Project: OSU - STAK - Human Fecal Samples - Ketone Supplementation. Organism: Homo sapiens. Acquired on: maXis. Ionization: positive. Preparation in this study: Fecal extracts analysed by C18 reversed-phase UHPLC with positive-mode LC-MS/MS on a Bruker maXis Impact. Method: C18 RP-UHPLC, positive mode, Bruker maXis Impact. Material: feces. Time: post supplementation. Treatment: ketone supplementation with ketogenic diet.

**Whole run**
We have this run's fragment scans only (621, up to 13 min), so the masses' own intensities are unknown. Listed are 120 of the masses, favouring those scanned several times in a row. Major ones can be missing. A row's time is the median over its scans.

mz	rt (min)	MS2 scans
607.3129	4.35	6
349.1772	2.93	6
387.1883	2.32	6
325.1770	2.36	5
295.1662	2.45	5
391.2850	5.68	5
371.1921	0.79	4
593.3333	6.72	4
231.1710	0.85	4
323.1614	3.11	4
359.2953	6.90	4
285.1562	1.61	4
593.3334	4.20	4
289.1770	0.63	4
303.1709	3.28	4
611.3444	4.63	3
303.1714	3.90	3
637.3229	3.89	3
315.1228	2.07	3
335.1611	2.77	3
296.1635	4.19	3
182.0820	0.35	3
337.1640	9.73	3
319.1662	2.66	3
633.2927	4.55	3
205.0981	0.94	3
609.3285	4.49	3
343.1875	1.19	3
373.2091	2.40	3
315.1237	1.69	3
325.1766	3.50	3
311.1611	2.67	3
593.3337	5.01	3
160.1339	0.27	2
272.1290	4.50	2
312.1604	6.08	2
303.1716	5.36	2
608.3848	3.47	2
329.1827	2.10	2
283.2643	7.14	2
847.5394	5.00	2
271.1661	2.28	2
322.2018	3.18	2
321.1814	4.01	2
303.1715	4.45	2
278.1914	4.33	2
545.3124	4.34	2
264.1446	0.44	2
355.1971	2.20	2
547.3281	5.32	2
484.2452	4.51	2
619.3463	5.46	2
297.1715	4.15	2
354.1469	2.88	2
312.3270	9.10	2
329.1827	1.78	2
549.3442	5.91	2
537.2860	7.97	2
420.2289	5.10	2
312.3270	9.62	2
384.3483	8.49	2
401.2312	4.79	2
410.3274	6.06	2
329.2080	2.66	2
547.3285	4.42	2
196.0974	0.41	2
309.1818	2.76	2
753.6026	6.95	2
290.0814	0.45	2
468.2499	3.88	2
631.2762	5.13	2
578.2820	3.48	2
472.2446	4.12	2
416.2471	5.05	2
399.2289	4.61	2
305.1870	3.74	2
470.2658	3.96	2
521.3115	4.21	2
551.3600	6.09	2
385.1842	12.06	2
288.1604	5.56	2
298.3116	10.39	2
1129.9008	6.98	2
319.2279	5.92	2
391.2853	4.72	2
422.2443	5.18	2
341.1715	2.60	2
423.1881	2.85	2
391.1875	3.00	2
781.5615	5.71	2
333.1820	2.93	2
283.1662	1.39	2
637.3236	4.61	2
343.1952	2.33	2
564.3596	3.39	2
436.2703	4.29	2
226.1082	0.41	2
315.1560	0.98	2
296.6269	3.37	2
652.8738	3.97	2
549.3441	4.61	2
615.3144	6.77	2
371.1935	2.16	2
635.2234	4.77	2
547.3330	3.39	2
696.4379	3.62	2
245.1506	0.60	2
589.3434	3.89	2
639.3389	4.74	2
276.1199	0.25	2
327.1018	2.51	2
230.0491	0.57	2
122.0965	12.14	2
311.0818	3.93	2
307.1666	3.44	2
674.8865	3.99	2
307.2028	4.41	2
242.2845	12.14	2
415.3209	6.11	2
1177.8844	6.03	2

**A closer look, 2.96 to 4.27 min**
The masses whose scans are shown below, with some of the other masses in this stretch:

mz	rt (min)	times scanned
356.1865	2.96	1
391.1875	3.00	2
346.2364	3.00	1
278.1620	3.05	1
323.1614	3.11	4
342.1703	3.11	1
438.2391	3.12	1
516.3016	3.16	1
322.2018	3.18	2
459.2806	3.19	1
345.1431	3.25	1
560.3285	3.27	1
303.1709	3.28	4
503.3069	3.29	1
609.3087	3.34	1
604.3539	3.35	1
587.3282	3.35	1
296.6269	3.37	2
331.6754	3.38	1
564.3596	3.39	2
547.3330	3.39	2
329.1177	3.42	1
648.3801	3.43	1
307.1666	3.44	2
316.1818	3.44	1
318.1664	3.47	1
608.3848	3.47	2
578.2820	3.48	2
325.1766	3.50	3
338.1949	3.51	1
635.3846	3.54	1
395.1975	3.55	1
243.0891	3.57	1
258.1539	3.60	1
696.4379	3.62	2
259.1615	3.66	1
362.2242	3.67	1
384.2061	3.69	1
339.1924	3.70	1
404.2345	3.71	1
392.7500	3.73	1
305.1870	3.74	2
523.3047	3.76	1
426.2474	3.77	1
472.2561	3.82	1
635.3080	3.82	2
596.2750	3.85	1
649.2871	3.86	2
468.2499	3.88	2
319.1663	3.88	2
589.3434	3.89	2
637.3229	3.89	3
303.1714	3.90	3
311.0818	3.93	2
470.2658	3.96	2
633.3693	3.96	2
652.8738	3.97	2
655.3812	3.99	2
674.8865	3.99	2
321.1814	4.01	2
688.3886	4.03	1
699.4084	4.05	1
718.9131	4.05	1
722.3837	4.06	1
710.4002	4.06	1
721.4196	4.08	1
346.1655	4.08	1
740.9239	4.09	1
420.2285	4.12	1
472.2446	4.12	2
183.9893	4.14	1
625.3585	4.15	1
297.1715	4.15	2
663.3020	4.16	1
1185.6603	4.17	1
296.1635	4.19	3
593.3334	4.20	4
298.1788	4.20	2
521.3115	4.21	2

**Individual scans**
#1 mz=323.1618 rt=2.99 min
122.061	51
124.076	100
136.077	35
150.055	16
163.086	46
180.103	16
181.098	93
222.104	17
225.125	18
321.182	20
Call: Ion formula C16H23N2O5+; adduct and structure open. A better scan would help confirm this. Confidence 0.96.
Annotated peaks:
- 122.061 C7H8NO+
- 124.076 C7H10NO+
- 136.077 C8H10NO+
- 150.055 C8H8NO2+
- 163.086 C9H11N2O+
- 181.098 C9H13N2O2+
- 225.125 C11H17N2O3+

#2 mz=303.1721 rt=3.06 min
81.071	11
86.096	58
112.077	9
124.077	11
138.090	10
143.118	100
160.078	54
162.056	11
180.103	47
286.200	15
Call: Ion formula probably C17H23N2O3+. Confidence 0.52.
Annotated peaks:
- 86.096 C5H12N+
- 112.077 C6H10NO+
- 124.077 C7H10NO+
- 143.118 C7H15N2O+
- 162.056 C9H8NO2+

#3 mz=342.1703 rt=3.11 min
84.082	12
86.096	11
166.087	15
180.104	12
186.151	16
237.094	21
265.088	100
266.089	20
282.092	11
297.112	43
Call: Ion formula C20H24NO4+; adduct and structure open. Confidence 1.00.
Annotated peaks:
- 84.082 C5H10N+
- 86.096 C5H12N+
- 166.087 C9H12NO2+
- 265.088 C17H13O3+
- 297.112 C18H17O4+

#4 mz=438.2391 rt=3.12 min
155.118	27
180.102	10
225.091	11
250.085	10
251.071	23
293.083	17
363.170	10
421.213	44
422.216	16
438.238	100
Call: Level 3: C25H31N3O4 | [M+H]+ | Lunarine or isomer | O=C1CCC23C=CC(O)=NCCCCNCCCN=C(O)C=Cc4ccc(c2c4)OC3C1.
Annotated peaks:
- 155.118 C8H15N2O+
- 225.091 C15H13O2+
- 251.071 C16H11O3+
- 293.083 C18H13O4+
- 363.170 C22H23N2O3+
- 421.213 C25H29N2O4+
- 438.238 C25H32N3O4+ precursor

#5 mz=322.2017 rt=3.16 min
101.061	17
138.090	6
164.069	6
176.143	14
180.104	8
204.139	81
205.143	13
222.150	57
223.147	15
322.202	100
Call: Ion formula probably C18H28NO4+. Confidence 0.66.
Annotated peaks:
- 101.061 C5H9O2+
- 176.143 C12H18N+
- 204.139 C13H18NO+
- 222.150 C13H20NO2+
- 223.147 C17H19+
- 322.202 C18H28NO4+ precursor
Ranked candidates for C18H27NO4 [M+H]+:
- CCCCCCC1=CC(=NOC(=O)CCCOC)C(C)=CC1=O: 0.12
- other: 0.88

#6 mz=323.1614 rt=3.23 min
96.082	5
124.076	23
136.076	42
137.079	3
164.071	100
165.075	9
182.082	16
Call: Ion formula probably C16H23N2O5+. Confidence 0.51.
Annotated peaks:
- 96.082 C6H10N+
- 124.076 C7H10NO+
- 136.076 C8H10NO+
- 164.071 C9H10NO2+
- 182.082 C9H12NO3+

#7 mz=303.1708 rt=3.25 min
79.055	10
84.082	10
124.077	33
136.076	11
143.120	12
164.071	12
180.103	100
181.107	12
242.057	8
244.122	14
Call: Ion formula probably C17H23N2O3+. A better scan would help confirm this. Confidence 0.79.
Annotated peaks:
- 79.055 C6H7+
- 124.077 C7H10NO+
- 136.076 C8H10NO+
- 164.071 C9H10NO2+

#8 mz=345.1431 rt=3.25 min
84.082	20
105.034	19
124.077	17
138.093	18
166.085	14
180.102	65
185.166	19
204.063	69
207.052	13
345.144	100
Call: Low-mass fragments fit 138.093 C8H12NO+, 124.077 C7H10NO+, 84.082 C5H10N+. Formula: undetermined. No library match.

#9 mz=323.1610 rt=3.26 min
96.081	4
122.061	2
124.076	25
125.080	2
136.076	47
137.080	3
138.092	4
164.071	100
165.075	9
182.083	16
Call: Ion formula probably C16H23N2O5+. Confidence 0.51.
Annotated peaks:
- 124.076 C7H10NO+
- 136.076 C8H10NO+
- 138.092 C8H12NO+
- 164.071 C9H10NO2+
- 182.083 C9H12NO3+

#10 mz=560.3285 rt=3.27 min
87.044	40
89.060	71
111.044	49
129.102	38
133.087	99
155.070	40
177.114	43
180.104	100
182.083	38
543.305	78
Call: Ion formula C24H50NO13+; adduct and structure open. A better scan would help confirm this. Confidence 0.95.
Annotated peaks:
- 87.044 C4H7O2+
- 89.060 C4H9O2+
- 111.044 C6H7O2+
- 133.087 C6H13O3+
- 155.070 C8H11O3+
- 182.083 C9H12NO3+
- 543.305 C24H47O13+

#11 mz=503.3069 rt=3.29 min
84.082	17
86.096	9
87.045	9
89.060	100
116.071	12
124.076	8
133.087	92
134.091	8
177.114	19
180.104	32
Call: Low-mass fragments fit 116.071 C5H10NO2+, 89.060 C4H9O2+, 87.045 C4H7O2+, 86.096 C5H12N+, 84.082 C5H10N+. Formula: undetermined. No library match.

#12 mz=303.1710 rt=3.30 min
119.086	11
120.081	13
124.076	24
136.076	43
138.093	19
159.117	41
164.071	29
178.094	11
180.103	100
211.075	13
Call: Ion formula probably C17H23N2O3+. A better scan would help confirm this. Confidence 0.84.
Annotated peaks:
- 119.086 C9H11+
- 120.081 C8H10N+
- 124.076 C7H10NO+
- 136.076 C8H10NO+
- 159.117 C12H15+
- 164.071 C9H10NO2+
- 211.075 C14H11O2+

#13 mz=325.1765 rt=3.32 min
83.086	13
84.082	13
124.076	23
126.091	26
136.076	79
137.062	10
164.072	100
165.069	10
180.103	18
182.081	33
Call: Ion formula probably C16H25N2O5+. The call may need more than this one scan. Confidence 0.72.
Annotated peaks:
- 83.086 C6H11+
- 84.082 C5H10N+
- 124.076 C7H10NO+
- 126.091 C7H12NO+
- 136.076 C8H10NO+
- 164.072 C9H10NO2+
- 165.069 C13H9+
- 182.081 C9H12NO3+

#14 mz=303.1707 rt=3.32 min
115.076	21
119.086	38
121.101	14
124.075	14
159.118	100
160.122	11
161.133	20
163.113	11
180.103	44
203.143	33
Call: Ion formula probably C17H23N2O3+. A better scan would help confirm this. Confidence 0.81.
Annotated peaks:
- 115.076 C6H11O2+
- 119.086 C9H11+
- 121.101 C9H13+
- 124.075 C7H10NO+
- 159.118 C12H15+
- 161.133 C12H17+
- 163.113 C11H15O+
- 203.143 C14H19O+

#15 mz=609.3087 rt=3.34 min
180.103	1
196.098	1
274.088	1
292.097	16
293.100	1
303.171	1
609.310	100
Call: Ion C26H50NaO14+, likely [M+Na]+ of C26H50O14; structure open. This ion alone may not settle the call. Confidence 0.89.

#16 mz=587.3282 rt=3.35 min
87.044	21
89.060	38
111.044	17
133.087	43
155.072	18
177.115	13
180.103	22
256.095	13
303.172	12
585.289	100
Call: Elutes with scan 15, and together they fit one molecule, C26H50O14, as [M+Na]+ there and [M+H]+ here. That would make the ion C26H51O14+.
Annotated peaks:
- 87.044 C4H7O2+
- 89.060 C4H9O2+
- 111.044 C6H7O2+
- 133.087 C6H13O3+
- 155.072 C8H11O3+
Ranked candidates for C26H50O14 [M+H]+:
- O=C(CCCCC(=O)OCCOCCOCCOCCOCCO)OCCOCCOCCOCCOCCO (in silico): 0.06
- O=C(O)CCCCC(=O)OCCOCCOCCOCCOCCOCCOCCOCCOCCOCCO: 0.04
- other: 0.90

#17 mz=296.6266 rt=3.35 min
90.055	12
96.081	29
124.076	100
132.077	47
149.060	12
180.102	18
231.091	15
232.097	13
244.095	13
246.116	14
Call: Low-mass fragments fit 96.081 C6H10N+, 90.055 C3H8NO2+. Formula: undetermined. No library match.

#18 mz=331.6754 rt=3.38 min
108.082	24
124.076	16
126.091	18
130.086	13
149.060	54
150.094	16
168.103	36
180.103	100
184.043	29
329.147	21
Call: Low-mass fragments fit 108.082 C7H10N+. Formula: undetermined. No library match.

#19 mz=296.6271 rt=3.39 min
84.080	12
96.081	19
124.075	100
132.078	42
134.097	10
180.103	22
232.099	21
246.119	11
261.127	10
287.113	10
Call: Low-mass fragments fit 96.081 C6H10N+. Formula: undetermined. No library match.

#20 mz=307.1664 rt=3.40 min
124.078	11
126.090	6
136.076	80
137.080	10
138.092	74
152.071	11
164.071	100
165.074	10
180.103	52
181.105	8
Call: Ion formula C16H23N2O4+; adduct and structure open. A better scan would help confirm this. Confidence 0.94.
Annotated peaks:
- 136.076 C8H10NO+
- 138.092 C8H12NO+
- 152.071 C8H10NO2+
- 164.071 C9H10NO2+

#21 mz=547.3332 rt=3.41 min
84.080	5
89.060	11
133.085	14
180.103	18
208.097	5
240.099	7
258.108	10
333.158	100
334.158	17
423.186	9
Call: Ion formula C24H51O13+; adduct and structure open. A better scan would help confirm this.

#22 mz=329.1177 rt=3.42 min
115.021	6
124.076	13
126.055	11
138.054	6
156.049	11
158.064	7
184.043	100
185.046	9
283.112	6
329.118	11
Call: Ion formula probably C14H21N2O5S+. Confidence 0.62.
Annotated peaks:
- 115.021 C5H7OS+
- 124.076 C7H10NO+
- 126.055 C6H8NO2+
- 138.054 C7H8NO2+
- 156.049 C7H10NOS+
- 158.064 C7H12NOS+
- 184.043 C8H10NO2S+
- 283.112 C13H19N2O3S+
- 329.118 C14H21N2O5S+ precursor

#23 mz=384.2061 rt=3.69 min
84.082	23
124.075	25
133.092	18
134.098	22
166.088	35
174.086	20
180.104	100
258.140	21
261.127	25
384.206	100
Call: Formula: undetermined. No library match.

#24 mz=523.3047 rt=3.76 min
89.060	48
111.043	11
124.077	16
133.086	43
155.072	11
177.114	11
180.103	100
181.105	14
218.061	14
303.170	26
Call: Low-mass fragments fit 124.077 C7H10NO+, 89.060 C4H9O2+. Formula: undetermined. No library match.

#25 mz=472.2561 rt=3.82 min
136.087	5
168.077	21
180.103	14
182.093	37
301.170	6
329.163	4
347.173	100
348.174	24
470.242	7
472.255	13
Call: Formula: undetermined. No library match.

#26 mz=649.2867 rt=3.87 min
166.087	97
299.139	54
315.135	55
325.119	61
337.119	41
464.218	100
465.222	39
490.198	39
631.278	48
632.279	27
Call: Ion C34H41N4O9+, likely [M+H]+ of C34H40N4O9; structure open. Confidence 0.96. Likely class: Tetrapyrroles and derivatives.
Annotated peaks:
- 166.087 C9H12NO2+
- 299.139 C17H19N2O3+
- 315.135 C17H19N2O4+
- 325.119 C18H17N2O4+
- 337.119 C19H17N2O4+
- 464.218 C26H30N3O5+
- 490.198 C27H28N3O6+
- 631.278 C34H39N4O8+
Ranked candidates for C34H40N4O9 [M+H]+:
- CC1=C(CCO)C(=O)NC1Cc1[nH]c(C2c3[nH]c(Cc4[nH]c(C=O)c(C)c4CCO)c(C)c3C(=O)C2C(=O)O)c(CCC(=O)O)c1C (in silico): 0.12
- other: 0.88

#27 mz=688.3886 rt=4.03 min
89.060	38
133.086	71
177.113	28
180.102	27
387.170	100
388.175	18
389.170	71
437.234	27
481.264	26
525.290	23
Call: Low-mass fragments fit 89.060 C4H9O2+. Formula: undetermined. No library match.

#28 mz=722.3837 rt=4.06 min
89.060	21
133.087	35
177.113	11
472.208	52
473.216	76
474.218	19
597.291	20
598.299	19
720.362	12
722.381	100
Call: Low-mass fragments fit 89.060 C4H9O2+. Formula: undetermined. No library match.

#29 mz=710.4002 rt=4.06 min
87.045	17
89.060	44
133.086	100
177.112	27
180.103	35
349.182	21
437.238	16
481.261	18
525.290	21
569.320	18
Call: Low-mass fragments fit 89.060 C4H9O2+, 87.045 C4H7O2+. Formula: undetermined. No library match.

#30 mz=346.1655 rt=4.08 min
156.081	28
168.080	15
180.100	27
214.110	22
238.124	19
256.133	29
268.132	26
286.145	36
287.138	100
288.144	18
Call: Neutral losses: C2H4O2 to 286.145. Formula: undetermined. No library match.

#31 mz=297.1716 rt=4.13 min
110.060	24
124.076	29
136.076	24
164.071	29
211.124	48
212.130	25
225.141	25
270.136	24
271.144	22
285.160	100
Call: Formula: undetermined. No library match.

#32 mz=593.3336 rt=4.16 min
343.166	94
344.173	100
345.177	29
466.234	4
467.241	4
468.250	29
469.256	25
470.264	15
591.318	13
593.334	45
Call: Ion C33H45N4O6+, likely [M+H]+ of C33H44N4O6; structure open. Confidence 0.88.
Annotated peaks:
- 343.166 C19H23N2O4+
- 466.234 C26H32N3O5+
- 467.241 C28H35O6+
- 468.250 C26H34N3O5+
- 469.256 C28H37O6+
- 470.264 C26H36N3O5+
- 593.334 C33H45N4O6+ precursor
Ranked candidates for C33H44N4O6 [M+H]+:
- CCC1=C(C)C(=O)NC1CC1=NC(=Cc2[nH]c(CC3NC(=O)C(CC)C3C)c(C)c2CCC(=O)O)C(CCC(=O)O)=C1C (in silico): 0.12
- CCC=C(C)C(Cc1[nH]c(C=C2N=C(CC3NC(=O)C(C)=C3CC)C(C)=C2CCC(=O)O)c(CCC(=O)O)c1C)NC=O: 0.04
- other: 0.84

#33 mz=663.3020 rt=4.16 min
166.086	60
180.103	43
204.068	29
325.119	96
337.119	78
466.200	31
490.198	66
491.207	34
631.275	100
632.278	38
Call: Ion C35H43N4O9+, likely [M+H]+ of C35H42N4O9; structure open. Confidence 0.95.
Annotated peaks:
- 166.086 C9H12NO2+
- 325.119 C18H17N2O4+
- 337.119 C19H17N2O4+
- 490.198 C27H28N3O6+
- 631.275 C34H39N4O8+
Ranked candidates for C35H42N4O9 [M+H]+:
- COC(=O)C1C(=O)c2c([nH]c(Cc3[nH]c(C=O)c(C)c3CCO)c2C)C1c1[nH]c(CC2NC(=O)C(CCO)=C2C)c(C)c1CCC(=O)O (in silico): 0.22
- other: 0.78

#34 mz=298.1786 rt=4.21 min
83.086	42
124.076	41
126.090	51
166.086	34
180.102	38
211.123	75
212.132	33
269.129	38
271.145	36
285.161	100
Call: Low-mass fragments fit 83.086 C6H11+. Formula: undetermined. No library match.

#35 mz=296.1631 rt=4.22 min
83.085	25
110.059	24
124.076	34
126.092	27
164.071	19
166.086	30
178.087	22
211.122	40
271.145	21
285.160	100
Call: Low-mass fragments fit 83.085 C6H11+. Formula: undetermined. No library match.

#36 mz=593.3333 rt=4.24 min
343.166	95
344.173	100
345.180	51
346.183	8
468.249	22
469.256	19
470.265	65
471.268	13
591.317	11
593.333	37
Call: Ion C33H45N4O6+, likely [M+H]+ of C33H44N4O6; structure open. Confidence 0.88.
Annotated peaks:
- 343.166 C19H23N2O4+
- 468.249 C26H34N3O5+
- 469.256 C28H37O6+
- 470.265 C26H36N3O5+
- 593.333 C33H45N4O6+ precursor
Ranked candidates for C33H44N4O6 [M+H]+:
- CCC1=C(C)C(=O)NC1CC1=NC(=Cc2[nH]c(CC3NC(=O)C(CC)C3C)c(C)c2CCC(=O)O)C(CCC(=O)O)=C1C (in silico): 0.12
- CCC=C(C)C(Cc1[nH]c(C=C2N=C(CC3NC(=O)C(C)=C3CC)C(C)=C2CCC(=O)O)c(CCC(=O)O)c1C)NC=O: 0.04
- other: 0.84

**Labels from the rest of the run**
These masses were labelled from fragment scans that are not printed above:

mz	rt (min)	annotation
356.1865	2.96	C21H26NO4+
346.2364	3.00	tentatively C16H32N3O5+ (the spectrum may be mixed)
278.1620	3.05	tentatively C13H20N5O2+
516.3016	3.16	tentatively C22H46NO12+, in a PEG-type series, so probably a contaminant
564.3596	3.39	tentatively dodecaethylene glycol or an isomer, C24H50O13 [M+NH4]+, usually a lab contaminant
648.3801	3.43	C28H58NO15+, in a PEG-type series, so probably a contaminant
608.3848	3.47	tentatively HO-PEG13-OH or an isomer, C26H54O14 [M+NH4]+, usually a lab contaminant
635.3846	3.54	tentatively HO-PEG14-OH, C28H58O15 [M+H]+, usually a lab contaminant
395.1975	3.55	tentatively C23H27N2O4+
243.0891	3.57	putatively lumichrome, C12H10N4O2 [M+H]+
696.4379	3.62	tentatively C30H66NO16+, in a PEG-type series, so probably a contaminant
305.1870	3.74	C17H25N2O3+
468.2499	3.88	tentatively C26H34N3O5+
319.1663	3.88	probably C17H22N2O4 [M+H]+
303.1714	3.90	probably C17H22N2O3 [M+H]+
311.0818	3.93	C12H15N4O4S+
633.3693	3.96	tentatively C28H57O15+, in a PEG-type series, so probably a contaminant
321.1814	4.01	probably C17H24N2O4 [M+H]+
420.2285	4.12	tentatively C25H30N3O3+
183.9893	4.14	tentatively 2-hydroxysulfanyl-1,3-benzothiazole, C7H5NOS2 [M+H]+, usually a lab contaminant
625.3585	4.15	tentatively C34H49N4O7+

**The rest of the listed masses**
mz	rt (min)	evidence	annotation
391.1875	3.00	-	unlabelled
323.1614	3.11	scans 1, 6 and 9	probably C16H23N2O5+
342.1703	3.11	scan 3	C20H24NO4+
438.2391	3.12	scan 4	tentatively Lunarine or an isomer, C25H31N3O4 [M+H]+
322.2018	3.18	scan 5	tentatively C18H28NO4+
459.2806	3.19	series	likely an ethoxylated polymer, one of a series 44.026 Da apart in neutral mass
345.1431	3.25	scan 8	unlabelled
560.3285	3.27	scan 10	probably C24H50NO13+, in a PEG-type series, so probably a contaminant
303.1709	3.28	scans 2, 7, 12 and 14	tentatively C17H23N2O3+
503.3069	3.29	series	likely an ethoxylated polymer, one of a series 44.026 Da apart in neutral mass
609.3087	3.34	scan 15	probably C26H50O14 [M+Na]+
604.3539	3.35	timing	probably [M+NH4]+ of the molecule that gives 609.3087 (C26H50O14)
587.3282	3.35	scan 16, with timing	probably [M+H]+ of the molecule that gives 609.3087 (C26H50O14)
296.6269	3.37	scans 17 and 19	unlabelled
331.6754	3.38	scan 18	unlabelled
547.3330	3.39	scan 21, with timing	probably [M+H]+ of the molecule that gives 564.3596 (tentatively dodecaethylene glycol or an isomer), usually a lab contaminant
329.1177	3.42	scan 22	tentatively C14H21N2O5S+
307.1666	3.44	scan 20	probably C16H23N2O4+
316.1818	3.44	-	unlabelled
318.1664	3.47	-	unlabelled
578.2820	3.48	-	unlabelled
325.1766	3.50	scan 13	tentatively C16H25N2O5+
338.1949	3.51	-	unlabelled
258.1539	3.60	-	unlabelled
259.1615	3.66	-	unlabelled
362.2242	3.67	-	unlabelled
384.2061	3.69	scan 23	unlabelled
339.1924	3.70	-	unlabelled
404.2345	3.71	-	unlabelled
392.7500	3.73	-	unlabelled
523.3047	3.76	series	likely an ethoxylated polymer, one of a series 44.026 Da apart in neutral mass
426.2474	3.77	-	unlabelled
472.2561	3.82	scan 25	unlabelled
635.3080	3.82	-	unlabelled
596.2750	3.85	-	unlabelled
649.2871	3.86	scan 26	probably C34H40N4O9 [M+H]+
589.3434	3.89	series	likely an ethoxylated polymer, one of a series 44.026 Da apart in neutral mass
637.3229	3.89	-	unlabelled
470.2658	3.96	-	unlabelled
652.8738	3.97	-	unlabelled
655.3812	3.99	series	likely an ethoxylated polymer, one of a series 44.026 Da apart in neutral mass
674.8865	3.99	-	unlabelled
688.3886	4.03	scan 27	unlabelled
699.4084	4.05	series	likely an ethoxylated polymer, one of a series 44.026 Da apart in neutral mass
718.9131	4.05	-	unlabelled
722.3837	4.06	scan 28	unlabelled
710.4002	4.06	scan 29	unlabelled
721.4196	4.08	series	likely an ethoxylated polymer, one of a series 44.026 Da apart in neutral mass
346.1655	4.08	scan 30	unlabelled
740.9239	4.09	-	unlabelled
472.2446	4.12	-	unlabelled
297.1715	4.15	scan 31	unlabelled
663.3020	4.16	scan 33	probably C35H42N4O9 [M+H]+
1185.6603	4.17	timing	probably [2M+H]+ of the molecule that gives 593.3334 (C33H44N4O6)
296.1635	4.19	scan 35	unlabelled
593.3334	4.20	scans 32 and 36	probably C33H44N4O6 [M+H]+
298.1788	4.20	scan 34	unlabelled
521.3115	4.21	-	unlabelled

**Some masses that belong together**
- At 3.34 min, 3 masses probably come from one molecule, C26H50O14: 609.3087 [M+Na]+, 587.3282 [M+H]+ and 604.3539 [M+NH4]+.
- At 3.39 min, 2 masses probably come from one molecule, tentatively dodecaethylene glycol or an isomer (C24H50O13), usually a lab contaminant: 564.3596 [M+NH4]+ and 547.3330 [M+H]+.
- At 4.20 min, 2 masses probably come from one molecule, C33H44N4O6: 593.3334 [M+H]+ and 1185.6603 [2M+H]+.